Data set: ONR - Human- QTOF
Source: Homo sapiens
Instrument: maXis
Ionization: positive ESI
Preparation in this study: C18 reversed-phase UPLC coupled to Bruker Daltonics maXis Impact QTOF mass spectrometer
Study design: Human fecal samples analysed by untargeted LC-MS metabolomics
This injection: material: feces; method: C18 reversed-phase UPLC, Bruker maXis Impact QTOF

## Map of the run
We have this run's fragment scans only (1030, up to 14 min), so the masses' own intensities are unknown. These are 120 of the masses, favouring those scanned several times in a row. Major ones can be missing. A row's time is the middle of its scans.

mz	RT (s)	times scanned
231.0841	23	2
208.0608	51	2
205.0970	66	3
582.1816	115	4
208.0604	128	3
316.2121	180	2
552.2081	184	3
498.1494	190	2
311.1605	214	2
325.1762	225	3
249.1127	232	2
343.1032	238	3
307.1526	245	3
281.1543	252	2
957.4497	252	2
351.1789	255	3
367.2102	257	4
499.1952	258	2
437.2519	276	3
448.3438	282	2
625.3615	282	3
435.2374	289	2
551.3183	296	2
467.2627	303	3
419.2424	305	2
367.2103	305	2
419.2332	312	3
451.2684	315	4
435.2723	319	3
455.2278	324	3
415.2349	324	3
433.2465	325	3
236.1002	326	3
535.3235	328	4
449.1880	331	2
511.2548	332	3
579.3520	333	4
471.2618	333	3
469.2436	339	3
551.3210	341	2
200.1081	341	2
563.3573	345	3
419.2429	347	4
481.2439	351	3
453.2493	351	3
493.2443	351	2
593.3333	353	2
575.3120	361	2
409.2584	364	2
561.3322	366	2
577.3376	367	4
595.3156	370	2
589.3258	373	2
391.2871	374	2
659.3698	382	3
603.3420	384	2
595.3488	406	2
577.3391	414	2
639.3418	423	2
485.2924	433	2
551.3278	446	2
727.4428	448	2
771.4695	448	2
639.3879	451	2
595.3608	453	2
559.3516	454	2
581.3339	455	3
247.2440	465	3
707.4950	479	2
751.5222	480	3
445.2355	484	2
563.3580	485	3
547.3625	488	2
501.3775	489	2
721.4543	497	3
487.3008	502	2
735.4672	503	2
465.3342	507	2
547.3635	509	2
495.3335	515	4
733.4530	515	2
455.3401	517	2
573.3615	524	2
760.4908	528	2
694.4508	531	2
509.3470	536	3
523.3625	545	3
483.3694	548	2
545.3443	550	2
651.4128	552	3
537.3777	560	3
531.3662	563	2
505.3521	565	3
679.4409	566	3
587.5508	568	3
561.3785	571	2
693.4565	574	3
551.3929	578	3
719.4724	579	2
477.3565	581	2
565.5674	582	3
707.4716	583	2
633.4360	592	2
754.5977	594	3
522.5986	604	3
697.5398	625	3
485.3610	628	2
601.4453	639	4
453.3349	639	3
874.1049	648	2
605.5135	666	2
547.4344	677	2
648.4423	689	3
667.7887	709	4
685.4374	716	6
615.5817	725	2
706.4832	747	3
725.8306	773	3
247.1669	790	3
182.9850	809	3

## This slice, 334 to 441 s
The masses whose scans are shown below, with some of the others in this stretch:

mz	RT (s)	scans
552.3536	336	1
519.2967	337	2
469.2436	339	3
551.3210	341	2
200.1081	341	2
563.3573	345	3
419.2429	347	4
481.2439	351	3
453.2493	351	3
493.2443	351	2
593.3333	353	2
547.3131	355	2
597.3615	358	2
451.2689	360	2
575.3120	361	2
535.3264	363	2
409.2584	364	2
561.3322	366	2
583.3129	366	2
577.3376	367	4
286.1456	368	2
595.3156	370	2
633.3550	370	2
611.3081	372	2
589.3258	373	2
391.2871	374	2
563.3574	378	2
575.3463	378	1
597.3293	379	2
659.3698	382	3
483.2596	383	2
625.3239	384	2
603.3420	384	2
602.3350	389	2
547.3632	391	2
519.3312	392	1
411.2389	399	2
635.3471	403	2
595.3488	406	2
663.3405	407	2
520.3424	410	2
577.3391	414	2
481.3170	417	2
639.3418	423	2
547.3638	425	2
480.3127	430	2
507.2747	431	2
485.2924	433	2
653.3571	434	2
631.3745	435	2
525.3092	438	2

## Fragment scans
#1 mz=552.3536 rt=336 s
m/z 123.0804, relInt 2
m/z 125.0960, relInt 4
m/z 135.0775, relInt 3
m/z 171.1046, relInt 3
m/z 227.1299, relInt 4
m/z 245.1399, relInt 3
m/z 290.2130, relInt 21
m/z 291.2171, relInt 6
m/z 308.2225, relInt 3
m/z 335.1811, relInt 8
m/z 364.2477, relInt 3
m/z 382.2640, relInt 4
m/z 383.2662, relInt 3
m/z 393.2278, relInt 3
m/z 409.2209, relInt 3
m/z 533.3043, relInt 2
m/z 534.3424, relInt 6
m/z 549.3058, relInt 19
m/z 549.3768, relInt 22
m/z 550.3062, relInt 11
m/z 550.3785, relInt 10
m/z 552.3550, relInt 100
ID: Precursor loses H2O to 534.3424. No confident formula. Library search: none.

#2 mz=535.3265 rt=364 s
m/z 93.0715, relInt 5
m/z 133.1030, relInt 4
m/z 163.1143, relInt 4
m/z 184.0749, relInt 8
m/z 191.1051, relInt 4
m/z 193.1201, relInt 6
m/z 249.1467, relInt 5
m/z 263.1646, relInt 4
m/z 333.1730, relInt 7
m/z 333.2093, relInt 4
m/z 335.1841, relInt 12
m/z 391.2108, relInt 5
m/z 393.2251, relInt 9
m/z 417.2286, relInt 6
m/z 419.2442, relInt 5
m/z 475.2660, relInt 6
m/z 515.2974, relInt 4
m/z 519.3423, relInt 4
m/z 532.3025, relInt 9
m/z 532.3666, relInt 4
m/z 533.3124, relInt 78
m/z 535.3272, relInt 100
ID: Low-mass fragments fit 93.0715 C7H9+. Formula candidates: C30H47O8+, score 0.30. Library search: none.

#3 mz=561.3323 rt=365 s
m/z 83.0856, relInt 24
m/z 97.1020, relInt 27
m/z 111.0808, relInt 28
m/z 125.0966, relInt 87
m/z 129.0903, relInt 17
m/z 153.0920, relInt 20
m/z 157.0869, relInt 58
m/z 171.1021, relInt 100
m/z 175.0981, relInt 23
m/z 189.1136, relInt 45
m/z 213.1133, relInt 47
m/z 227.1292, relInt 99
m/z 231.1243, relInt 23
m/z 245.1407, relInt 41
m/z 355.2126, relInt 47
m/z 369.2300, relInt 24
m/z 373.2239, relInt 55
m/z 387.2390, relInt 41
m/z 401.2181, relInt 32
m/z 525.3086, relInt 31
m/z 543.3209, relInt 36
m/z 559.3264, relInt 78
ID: Precursor loses H2O to 543.3209, 2 H2O to 525.3086. Formula candidates: C28H49O11+, score 0.50; C34H45N2O5+, score 0.36. The first would be C28H48O11 as [M+H]+. Assuming C28H49O11+: fragments: 543.3209 C28H47O10+, 525.3086 C28H45O9+, 401.2181 C20H33O8+, 387.2390 C20H35O7+, 373.2239 C19H33O7+, 369.2300 C20H33O6+, 355.2126 C19H31O6+, 245.1407 C12H21O5+, 231.1243 C11H19O5+, 227.1292 C12H19O4+, 213.1133 C11H17O4+, 189.1136 C9H17O4+, 175.0981 C8H15O4+, 171.1021 C9H15O3+, 157.0869 C8H13O3+, 153.0920 C9H13O2+, 129.0903 C7H13O2+, 125.0966 C8H13O+, 111.0808 C7H11O+, 97.1020 C7H13+, 83.0856 C6H11+. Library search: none.

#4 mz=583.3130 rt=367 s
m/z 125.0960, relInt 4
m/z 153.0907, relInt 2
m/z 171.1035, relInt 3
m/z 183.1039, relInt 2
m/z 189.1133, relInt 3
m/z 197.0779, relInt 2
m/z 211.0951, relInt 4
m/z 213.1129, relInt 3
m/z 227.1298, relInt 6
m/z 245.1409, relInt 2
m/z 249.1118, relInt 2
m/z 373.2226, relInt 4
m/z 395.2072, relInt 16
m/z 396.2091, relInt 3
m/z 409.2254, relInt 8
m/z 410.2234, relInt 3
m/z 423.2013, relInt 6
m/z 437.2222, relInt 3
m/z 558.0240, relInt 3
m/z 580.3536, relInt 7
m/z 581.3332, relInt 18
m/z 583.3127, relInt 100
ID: C28H48NaO11+; most likely C28H48O11 as [M+Na]+. No structure assigned. A better scan would help confirm this. Confidence 0.75.
Peaks:
- m/z 583.3127 C28H48NaO11+ (precursor)
- m/z 423.2013 C20H32NaO8+
- m/z 245.1409 C12H21O5+
- m/z 227.1298 C12H19O4+
- m/z 197.0779 C8H14NaO4+
- m/z 189.1133 C9H17O4+
- m/z 183.1039 C10H15O3+
- m/z 171.1035 C9H15O3+
- m/z 125.0960 C8H13O+

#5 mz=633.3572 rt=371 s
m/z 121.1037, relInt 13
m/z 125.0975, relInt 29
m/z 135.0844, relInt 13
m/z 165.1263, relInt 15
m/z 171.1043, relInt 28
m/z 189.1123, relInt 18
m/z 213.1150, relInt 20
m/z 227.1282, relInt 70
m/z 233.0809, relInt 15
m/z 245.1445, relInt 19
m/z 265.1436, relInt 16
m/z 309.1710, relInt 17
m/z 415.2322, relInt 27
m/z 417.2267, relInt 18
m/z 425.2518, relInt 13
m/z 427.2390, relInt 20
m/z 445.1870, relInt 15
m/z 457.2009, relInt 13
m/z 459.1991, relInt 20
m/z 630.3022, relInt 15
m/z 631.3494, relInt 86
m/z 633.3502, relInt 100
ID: Best ion formula, uncertain: C31H53O13+. A better scan would help confirm this. Confidence 0.72.
Peaks:
- m/z 633.3502 C31H53O13+ (precursor)
- m/z 427.2390 C22H35O8+
- m/z 425.2518 C23H37O7+
- m/z 415.2322 C21H35O8+
- m/z 309.1710 C17H25O5+
- m/z 265.1436 C15H21O4+
- m/z 233.0809 C13H13O4+
- m/z 227.1282 C12H19O4+
- m/z 213.1150 C11H17O4+
- m/z 189.1123 C9H17O4+
- m/z 165.1263 C11H17O+
- m/z 125.0975 C8H13O+

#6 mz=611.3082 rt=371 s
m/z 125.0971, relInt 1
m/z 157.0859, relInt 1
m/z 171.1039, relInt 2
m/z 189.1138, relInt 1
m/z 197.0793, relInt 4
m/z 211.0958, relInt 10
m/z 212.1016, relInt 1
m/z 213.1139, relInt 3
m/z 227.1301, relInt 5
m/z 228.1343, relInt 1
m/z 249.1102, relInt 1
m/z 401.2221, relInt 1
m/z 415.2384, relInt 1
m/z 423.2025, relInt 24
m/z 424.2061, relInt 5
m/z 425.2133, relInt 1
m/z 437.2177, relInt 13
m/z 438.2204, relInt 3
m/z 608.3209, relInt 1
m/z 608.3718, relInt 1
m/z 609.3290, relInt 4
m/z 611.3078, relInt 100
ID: Best ion formula, uncertain: C29H48NaO12+.
Peaks:
- m/z 611.3078 C29H48NaO12+ (precursor)
- m/z 401.2221 C20H33O8+
- m/z 227.1301 C12H19O4+
- m/z 213.1139 C11H17O4+
- m/z 189.1138 C9H17O4+
- m/z 171.1039 C9H15O3+
- m/z 125.0971 C8H13O+

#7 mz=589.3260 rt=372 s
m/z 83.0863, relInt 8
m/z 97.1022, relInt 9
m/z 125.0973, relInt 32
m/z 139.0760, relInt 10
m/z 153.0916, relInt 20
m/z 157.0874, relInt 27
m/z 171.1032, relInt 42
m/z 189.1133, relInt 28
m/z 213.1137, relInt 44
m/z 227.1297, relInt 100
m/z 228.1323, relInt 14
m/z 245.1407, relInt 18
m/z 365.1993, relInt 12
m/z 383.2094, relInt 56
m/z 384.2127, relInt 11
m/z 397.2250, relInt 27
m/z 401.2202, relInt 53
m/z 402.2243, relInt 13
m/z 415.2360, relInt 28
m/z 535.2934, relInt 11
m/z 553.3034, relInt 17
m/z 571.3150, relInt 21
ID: Best ion formula, uncertain: C29H49O12+.
Peaks:
- m/z 571.3150 C29H47O11+
- m/z 553.3034 C29H45O10+
- m/z 535.2934 C29H43O9+
- m/z 415.2360 C21H35O8+
- m/z 401.2202 C20H33O8+
- m/z 397.2250 C21H33O7+
- m/z 383.2094 C20H31O7+
- m/z 365.1993 C20H29O6+
- m/z 245.1407 C12H21O5+
- m/z 227.1297 C12H19O4+
- m/z 213.1137 C11H17O4+
- m/z 189.1133 C9H17O4+
- m/z 171.1032 C9H15O3+
- m/z 157.0874 C8H13O3+
- m/z 153.0916 C9H13O2+
- m/z 139.0760 C8H11O2+
- m/z 125.0973 C8H13O+
- m/z 97.1022 C7H13+
- m/z 83.0863 C6H11+

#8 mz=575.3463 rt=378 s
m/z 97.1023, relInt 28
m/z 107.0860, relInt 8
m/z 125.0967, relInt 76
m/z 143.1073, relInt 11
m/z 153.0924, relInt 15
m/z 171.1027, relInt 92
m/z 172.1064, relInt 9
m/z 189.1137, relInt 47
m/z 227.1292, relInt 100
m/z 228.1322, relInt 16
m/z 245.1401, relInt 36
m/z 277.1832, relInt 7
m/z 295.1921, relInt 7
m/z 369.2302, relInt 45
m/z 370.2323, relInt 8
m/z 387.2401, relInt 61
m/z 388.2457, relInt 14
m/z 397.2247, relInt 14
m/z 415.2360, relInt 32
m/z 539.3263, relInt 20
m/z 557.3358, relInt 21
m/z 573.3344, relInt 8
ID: Best ion formula, uncertain: C29H51O11+.
Peaks:
- m/z 557.3358 C29H49O10+
- m/z 539.3263 C29H47O9+
- m/z 415.2360 C21H35O8+
- m/z 397.2247 C21H33O7+
- m/z 387.2401 C20H35O7+
- m/z 369.2302 C20H33O6+
- m/z 295.1921 C17H27O4+
- m/z 277.1832 C17H25O3+
- m/z 245.1401 C12H21O5+
- m/z 227.1292 C12H19O4+
- m/z 189.1137 C9H17O4+
- m/z 171.1027 C9H15O3+
- m/z 153.0924 C9H13O2+
- m/z 143.1073 C8H15O2+
- m/z 125.0967 C8H13O+
- m/z 107.0860 C8H11+
- m/z 97.1023 C7H13+

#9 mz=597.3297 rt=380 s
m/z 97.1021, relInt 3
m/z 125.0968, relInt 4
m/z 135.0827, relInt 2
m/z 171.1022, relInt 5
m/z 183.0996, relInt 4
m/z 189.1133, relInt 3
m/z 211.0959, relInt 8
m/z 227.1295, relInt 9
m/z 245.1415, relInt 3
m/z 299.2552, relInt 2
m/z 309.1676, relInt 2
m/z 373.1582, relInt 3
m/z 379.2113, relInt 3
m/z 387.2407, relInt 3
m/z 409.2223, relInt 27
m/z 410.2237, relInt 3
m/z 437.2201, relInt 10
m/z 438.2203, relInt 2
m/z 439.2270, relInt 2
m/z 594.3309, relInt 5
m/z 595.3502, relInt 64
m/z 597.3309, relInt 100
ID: Composition C29H50NaO11+; not identified further.

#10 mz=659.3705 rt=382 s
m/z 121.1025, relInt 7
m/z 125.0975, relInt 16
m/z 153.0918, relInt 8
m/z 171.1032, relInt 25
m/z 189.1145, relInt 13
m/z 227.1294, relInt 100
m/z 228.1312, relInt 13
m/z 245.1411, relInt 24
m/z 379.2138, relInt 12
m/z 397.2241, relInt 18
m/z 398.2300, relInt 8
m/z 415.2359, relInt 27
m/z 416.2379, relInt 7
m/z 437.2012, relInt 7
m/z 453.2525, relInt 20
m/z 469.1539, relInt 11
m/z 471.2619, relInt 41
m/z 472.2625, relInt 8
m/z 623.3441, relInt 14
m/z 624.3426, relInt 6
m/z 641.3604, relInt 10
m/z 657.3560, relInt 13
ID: Precursor loses H2O to 641.3604, 2 H2O to 623.3441. Low-mass fragments fit 121.1025 C9H13+. Formula candidates: C39H51N2O7+, score 0.16. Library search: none.

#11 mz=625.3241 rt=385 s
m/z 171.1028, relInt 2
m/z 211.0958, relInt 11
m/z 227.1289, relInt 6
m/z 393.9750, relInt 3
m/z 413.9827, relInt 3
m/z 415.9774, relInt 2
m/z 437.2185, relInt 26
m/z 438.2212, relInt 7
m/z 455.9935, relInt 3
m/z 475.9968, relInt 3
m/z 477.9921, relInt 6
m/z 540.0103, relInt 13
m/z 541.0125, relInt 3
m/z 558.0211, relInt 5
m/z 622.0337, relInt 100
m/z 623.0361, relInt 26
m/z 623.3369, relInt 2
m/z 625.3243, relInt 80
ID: Best ion formula, uncertain: C30H50NaO12+. A better scan would help confirm this. Some main peaks are unassigned, so the spectrum may be mixed.

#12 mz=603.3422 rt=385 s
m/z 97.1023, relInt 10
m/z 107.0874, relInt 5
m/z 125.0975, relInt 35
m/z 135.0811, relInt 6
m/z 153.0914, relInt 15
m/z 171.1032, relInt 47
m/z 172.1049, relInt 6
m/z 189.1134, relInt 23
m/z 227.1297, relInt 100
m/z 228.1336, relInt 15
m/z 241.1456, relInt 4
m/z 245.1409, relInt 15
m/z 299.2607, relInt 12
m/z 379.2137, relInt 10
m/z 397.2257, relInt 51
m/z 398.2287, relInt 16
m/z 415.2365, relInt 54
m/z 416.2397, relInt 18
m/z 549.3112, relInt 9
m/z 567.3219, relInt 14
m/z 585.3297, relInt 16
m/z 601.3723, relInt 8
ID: Best ion formula, uncertain: C30H51O12+.
Peaks:
- m/z 585.3297 C30H49O11+
- m/z 567.3219 C30H47O10+
- m/z 549.3112 C30H45O9+
- m/z 415.2365 C21H35O8+
- m/z 397.2257 C21H33O7+
- m/z 379.2137 C21H31O6+
- m/z 299.2607 C18H35O3+
- m/z 245.1409 C12H21O5+
- m/z 241.1456 C13H21O4+
- m/z 227.1297 C12H19O4+
- m/z 189.1134 C9H17O4+
- m/z 171.1032 C9H15O3+
- m/z 153.0914 C9H13O2+
- m/z 135.0811 C9H11O+
- m/z 125.0975 C8H13O+
- m/z 107.0874 C8H11+
- m/z 97.1023 C7H13+

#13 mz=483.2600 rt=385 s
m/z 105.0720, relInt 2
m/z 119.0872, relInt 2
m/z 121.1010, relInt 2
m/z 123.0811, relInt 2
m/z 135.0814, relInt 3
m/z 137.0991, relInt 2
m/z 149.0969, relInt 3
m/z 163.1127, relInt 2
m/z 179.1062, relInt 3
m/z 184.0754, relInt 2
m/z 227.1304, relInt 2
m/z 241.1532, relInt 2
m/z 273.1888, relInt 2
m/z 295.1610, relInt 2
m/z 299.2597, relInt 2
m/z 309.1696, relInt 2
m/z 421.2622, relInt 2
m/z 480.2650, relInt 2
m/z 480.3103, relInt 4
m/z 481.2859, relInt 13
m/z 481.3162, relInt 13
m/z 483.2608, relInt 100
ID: C23H40NaO9+; most likely C23H40O9 as [M+Na]+. No structure assigned. A better scan would help confirm this. Confidence 0.89.
Peaks:
- m/z 483.2608 C23H40NaO9+ (precursor)
- m/z 421.2622 C22H38NaO6+
- m/z 299.2597 C18H35O3+
- m/z 227.1304 C12H19O4+
- m/z 163.1127 C11H15O+
- m/z 149.0969 C10H13O+
- m/z 135.0814 C9H11O+
- m/z 123.0811 C8H11O+
- m/z 119.0872 C9H11+
- m/z 105.0720 C8H9+

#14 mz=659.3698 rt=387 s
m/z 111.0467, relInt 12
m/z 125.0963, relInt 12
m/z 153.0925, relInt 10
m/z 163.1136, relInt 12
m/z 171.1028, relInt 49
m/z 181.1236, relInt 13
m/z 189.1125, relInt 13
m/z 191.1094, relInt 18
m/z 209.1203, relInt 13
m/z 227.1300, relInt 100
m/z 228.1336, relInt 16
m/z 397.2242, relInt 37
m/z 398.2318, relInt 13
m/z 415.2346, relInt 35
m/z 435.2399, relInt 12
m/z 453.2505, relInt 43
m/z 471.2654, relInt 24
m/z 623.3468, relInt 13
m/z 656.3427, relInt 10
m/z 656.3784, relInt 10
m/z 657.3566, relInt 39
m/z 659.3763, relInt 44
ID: Precursor loses 2 H2O to 623.3468. No confident formula. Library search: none.

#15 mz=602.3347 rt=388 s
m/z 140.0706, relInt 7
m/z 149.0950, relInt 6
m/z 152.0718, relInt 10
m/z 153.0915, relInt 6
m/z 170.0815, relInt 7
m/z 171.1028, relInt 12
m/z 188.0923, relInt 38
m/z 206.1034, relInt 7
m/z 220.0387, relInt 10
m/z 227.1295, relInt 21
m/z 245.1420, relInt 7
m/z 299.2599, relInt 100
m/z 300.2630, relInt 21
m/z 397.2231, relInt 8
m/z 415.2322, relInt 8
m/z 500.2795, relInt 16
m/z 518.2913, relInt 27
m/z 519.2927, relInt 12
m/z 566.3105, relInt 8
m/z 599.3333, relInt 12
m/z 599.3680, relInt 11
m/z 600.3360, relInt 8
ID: Formula candidates: C33H48NO9+, score 0.17. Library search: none.

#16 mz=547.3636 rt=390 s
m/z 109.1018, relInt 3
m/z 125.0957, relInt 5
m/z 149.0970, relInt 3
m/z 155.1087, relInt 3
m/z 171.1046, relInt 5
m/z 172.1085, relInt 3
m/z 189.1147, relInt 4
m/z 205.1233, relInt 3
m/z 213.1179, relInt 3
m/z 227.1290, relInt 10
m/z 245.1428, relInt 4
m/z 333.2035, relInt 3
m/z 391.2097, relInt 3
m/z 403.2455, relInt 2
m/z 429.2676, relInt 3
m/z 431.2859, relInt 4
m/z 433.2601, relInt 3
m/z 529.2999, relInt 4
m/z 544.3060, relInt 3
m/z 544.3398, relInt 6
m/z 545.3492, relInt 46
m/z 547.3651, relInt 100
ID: Best ion formula, uncertain: C30H52NaO7+. A better scan would help confirm this.

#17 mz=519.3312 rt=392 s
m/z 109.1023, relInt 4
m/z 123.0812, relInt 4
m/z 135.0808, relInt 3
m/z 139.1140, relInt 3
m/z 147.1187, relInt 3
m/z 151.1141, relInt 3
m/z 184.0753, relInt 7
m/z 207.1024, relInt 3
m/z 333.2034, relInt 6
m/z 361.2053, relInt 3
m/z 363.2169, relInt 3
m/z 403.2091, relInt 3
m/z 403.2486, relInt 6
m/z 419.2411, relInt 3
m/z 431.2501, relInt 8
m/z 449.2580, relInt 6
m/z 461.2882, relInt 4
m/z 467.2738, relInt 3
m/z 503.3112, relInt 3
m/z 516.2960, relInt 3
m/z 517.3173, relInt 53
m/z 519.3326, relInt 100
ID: Low-mass fragments fit 151.1141 C10H15O+, 139.1140 C9H15O+, 109.1023 C8H13+. No confident formula. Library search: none.

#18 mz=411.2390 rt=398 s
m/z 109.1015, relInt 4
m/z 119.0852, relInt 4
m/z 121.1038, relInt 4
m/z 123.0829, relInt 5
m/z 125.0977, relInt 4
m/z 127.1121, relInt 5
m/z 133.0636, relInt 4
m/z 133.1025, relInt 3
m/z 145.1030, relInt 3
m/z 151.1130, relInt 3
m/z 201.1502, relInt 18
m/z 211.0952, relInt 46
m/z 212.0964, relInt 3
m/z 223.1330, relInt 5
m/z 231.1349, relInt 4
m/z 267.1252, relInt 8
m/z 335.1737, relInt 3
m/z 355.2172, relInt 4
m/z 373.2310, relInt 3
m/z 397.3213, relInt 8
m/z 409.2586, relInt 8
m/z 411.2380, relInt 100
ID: Best ion formula, uncertain: C20H36NaO7+.
Peaks:
- m/z 411.2380 C20H36NaO7+ (precursor)
- m/z 231.1349 C13H20NaO2+
- m/z 201.1502 C11H21O3+
- m/z 151.1130 C10H15O+
- m/z 145.1030 C11H13+
- m/z 133.1025 C10H13+
- m/z 127.1121 C8H15O+
- m/z 125.0977 C8H13O+
- m/z 109.1015 C8H13+

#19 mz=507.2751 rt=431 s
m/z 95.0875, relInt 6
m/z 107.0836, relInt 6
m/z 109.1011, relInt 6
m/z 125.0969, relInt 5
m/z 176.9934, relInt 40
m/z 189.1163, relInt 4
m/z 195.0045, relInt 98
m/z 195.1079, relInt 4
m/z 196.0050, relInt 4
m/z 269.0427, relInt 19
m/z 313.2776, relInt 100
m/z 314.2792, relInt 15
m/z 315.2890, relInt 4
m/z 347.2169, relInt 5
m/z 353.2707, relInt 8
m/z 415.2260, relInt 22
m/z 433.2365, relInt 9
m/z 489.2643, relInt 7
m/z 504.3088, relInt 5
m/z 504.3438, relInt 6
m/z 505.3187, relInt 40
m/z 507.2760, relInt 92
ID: Likely the lipid LPG 16:0 (C22H45O9P, [M+Na]+). Confidence 0.80.
Peaks:
- m/z 507.2760 C22H45NaO9P+ (precursor)
- m/z 489.2643 C22H43NaO8P+
- m/z 313.2776 C19H37O3+
- m/z 125.0969 C8H13O+
- m/z 109.1011 C8H13+
- m/z 95.0875 C7H11+

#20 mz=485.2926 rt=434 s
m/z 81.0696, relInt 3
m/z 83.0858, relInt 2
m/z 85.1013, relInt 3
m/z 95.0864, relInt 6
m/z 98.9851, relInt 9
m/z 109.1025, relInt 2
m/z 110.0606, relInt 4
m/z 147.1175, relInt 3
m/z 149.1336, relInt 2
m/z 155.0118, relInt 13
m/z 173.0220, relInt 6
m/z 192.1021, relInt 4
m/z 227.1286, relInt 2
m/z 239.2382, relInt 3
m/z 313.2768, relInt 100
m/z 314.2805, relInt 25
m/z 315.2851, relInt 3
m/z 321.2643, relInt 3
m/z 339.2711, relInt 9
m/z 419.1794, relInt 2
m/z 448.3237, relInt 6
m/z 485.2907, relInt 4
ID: Appears at about the same time as scan 19, and the two masses fit one molecule, C22H45O9P, as [M+Na]+ there and [M+H]+ here. Likely the lipid LPG 16:0 (C22H45O9P, [M+H]+). A better scan would help confirm this. Confidence 0.77.
Peaks:
- m/z 485.2907 C22H46O9P+ (precursor)
- m/z 339.2711 C17H40O4P+
- m/z 313.2768 C19H37O3+
- m/z 98.9851 H4O4P+
- m/z 95.0864 C7H11+

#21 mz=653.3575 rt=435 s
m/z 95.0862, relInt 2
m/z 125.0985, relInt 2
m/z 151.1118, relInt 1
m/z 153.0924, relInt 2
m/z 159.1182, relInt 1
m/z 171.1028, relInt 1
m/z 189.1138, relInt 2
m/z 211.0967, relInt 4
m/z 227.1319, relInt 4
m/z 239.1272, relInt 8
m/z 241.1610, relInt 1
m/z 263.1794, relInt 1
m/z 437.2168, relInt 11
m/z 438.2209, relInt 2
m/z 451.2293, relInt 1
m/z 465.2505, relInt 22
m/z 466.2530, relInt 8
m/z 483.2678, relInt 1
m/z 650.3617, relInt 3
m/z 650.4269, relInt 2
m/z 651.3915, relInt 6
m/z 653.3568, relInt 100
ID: Best ion formula, uncertain: C32H54NaO12+. Confidence 0.57.
Peaks:
- m/z 653.3568 C32H54NaO12+ (precursor)
- m/z 241.1610 C17H21O+
- m/z 189.1138 C9H17O4+
- m/z 171.1028 C9H15O3+
- m/z 159.1182 C12H15+
- m/z 153.0924 C9H13O2+
- m/z 151.1118 C10H15O+
- m/z 95.0862 C7H11+

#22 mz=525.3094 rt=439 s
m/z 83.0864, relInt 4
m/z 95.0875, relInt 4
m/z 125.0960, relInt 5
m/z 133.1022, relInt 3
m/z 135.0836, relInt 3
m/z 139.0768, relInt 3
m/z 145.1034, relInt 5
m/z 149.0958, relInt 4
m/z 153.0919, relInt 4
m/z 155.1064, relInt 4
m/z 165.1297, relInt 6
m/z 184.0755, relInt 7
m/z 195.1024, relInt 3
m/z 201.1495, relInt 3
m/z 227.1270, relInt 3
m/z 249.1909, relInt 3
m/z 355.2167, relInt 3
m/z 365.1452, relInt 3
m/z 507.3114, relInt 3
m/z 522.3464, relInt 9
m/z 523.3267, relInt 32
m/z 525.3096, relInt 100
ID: Low-mass fragments fit 165.1297 C11H17O+, 95.0875 C7H11+, 83.0864 C6H11+. No confident formula. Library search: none.

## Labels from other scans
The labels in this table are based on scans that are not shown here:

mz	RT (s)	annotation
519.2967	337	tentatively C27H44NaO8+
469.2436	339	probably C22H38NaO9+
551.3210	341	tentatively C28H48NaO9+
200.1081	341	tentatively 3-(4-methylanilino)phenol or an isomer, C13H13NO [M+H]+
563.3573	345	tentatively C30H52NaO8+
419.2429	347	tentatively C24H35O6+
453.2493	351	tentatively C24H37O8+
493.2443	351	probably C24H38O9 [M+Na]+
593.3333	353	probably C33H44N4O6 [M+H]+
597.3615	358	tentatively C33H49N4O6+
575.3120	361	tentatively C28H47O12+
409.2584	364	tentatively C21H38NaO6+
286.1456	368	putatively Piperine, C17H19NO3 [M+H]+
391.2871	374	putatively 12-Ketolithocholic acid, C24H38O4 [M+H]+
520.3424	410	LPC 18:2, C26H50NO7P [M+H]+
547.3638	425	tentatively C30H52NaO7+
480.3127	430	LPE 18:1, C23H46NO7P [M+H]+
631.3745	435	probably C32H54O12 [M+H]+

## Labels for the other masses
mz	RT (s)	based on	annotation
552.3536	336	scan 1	unknown
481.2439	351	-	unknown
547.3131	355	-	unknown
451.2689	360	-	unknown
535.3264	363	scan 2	unknown
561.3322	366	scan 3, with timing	probably [M+H]+ of the molecule that gives 583.3129 (C28H48O11)
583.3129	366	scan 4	probably C28H48O11 [M+Na]+
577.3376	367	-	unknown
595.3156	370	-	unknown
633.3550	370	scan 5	tentatively C31H53O13+
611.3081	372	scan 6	tentatively C29H48NaO12+
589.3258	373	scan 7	tentatively C29H49O12+
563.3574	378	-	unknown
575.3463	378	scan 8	tentatively C29H51O11+
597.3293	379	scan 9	probably C29H50NaO11+
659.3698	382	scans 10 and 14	unknown
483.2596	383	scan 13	probably C23H40O9 [M+Na]+
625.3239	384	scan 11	tentatively C30H50NaO12+ (the spectrum may be mixed)
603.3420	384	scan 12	tentatively C30H51O12+
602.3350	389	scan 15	unknown
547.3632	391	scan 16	tentatively C30H52NaO7+
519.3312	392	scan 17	unknown
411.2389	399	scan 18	tentatively C20H36NaO7+
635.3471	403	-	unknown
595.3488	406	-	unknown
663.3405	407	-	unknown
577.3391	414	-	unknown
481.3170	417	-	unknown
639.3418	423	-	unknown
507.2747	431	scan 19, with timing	probably [M+Na]+ of the molecule that gives 485.2924 (likely LPG 16:0)
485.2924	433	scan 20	likely LPG 16:0, C22H45O9P [M+H]+
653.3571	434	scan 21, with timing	probably [M+Na]+ of the molecule that gives 631.3745 (C32H54O12)
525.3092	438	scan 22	unknown

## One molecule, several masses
- At 366 s, 2 masses probably come from one molecule, C28H48O11: 583.3129 [M+Na]+ and 561.3322 [M+H]+.
- At 433 s, 2 masses probably come from one molecule, likely LPG 16:0 (C22H45O9P): 485.2924 [M+H]+ and 507.2747 [M+Na]+.
- At 435 s, 2 masses probably come from one molecule, C32H54O12: 631.3745 [M+H]+ and 653.3571 [M+Na]+.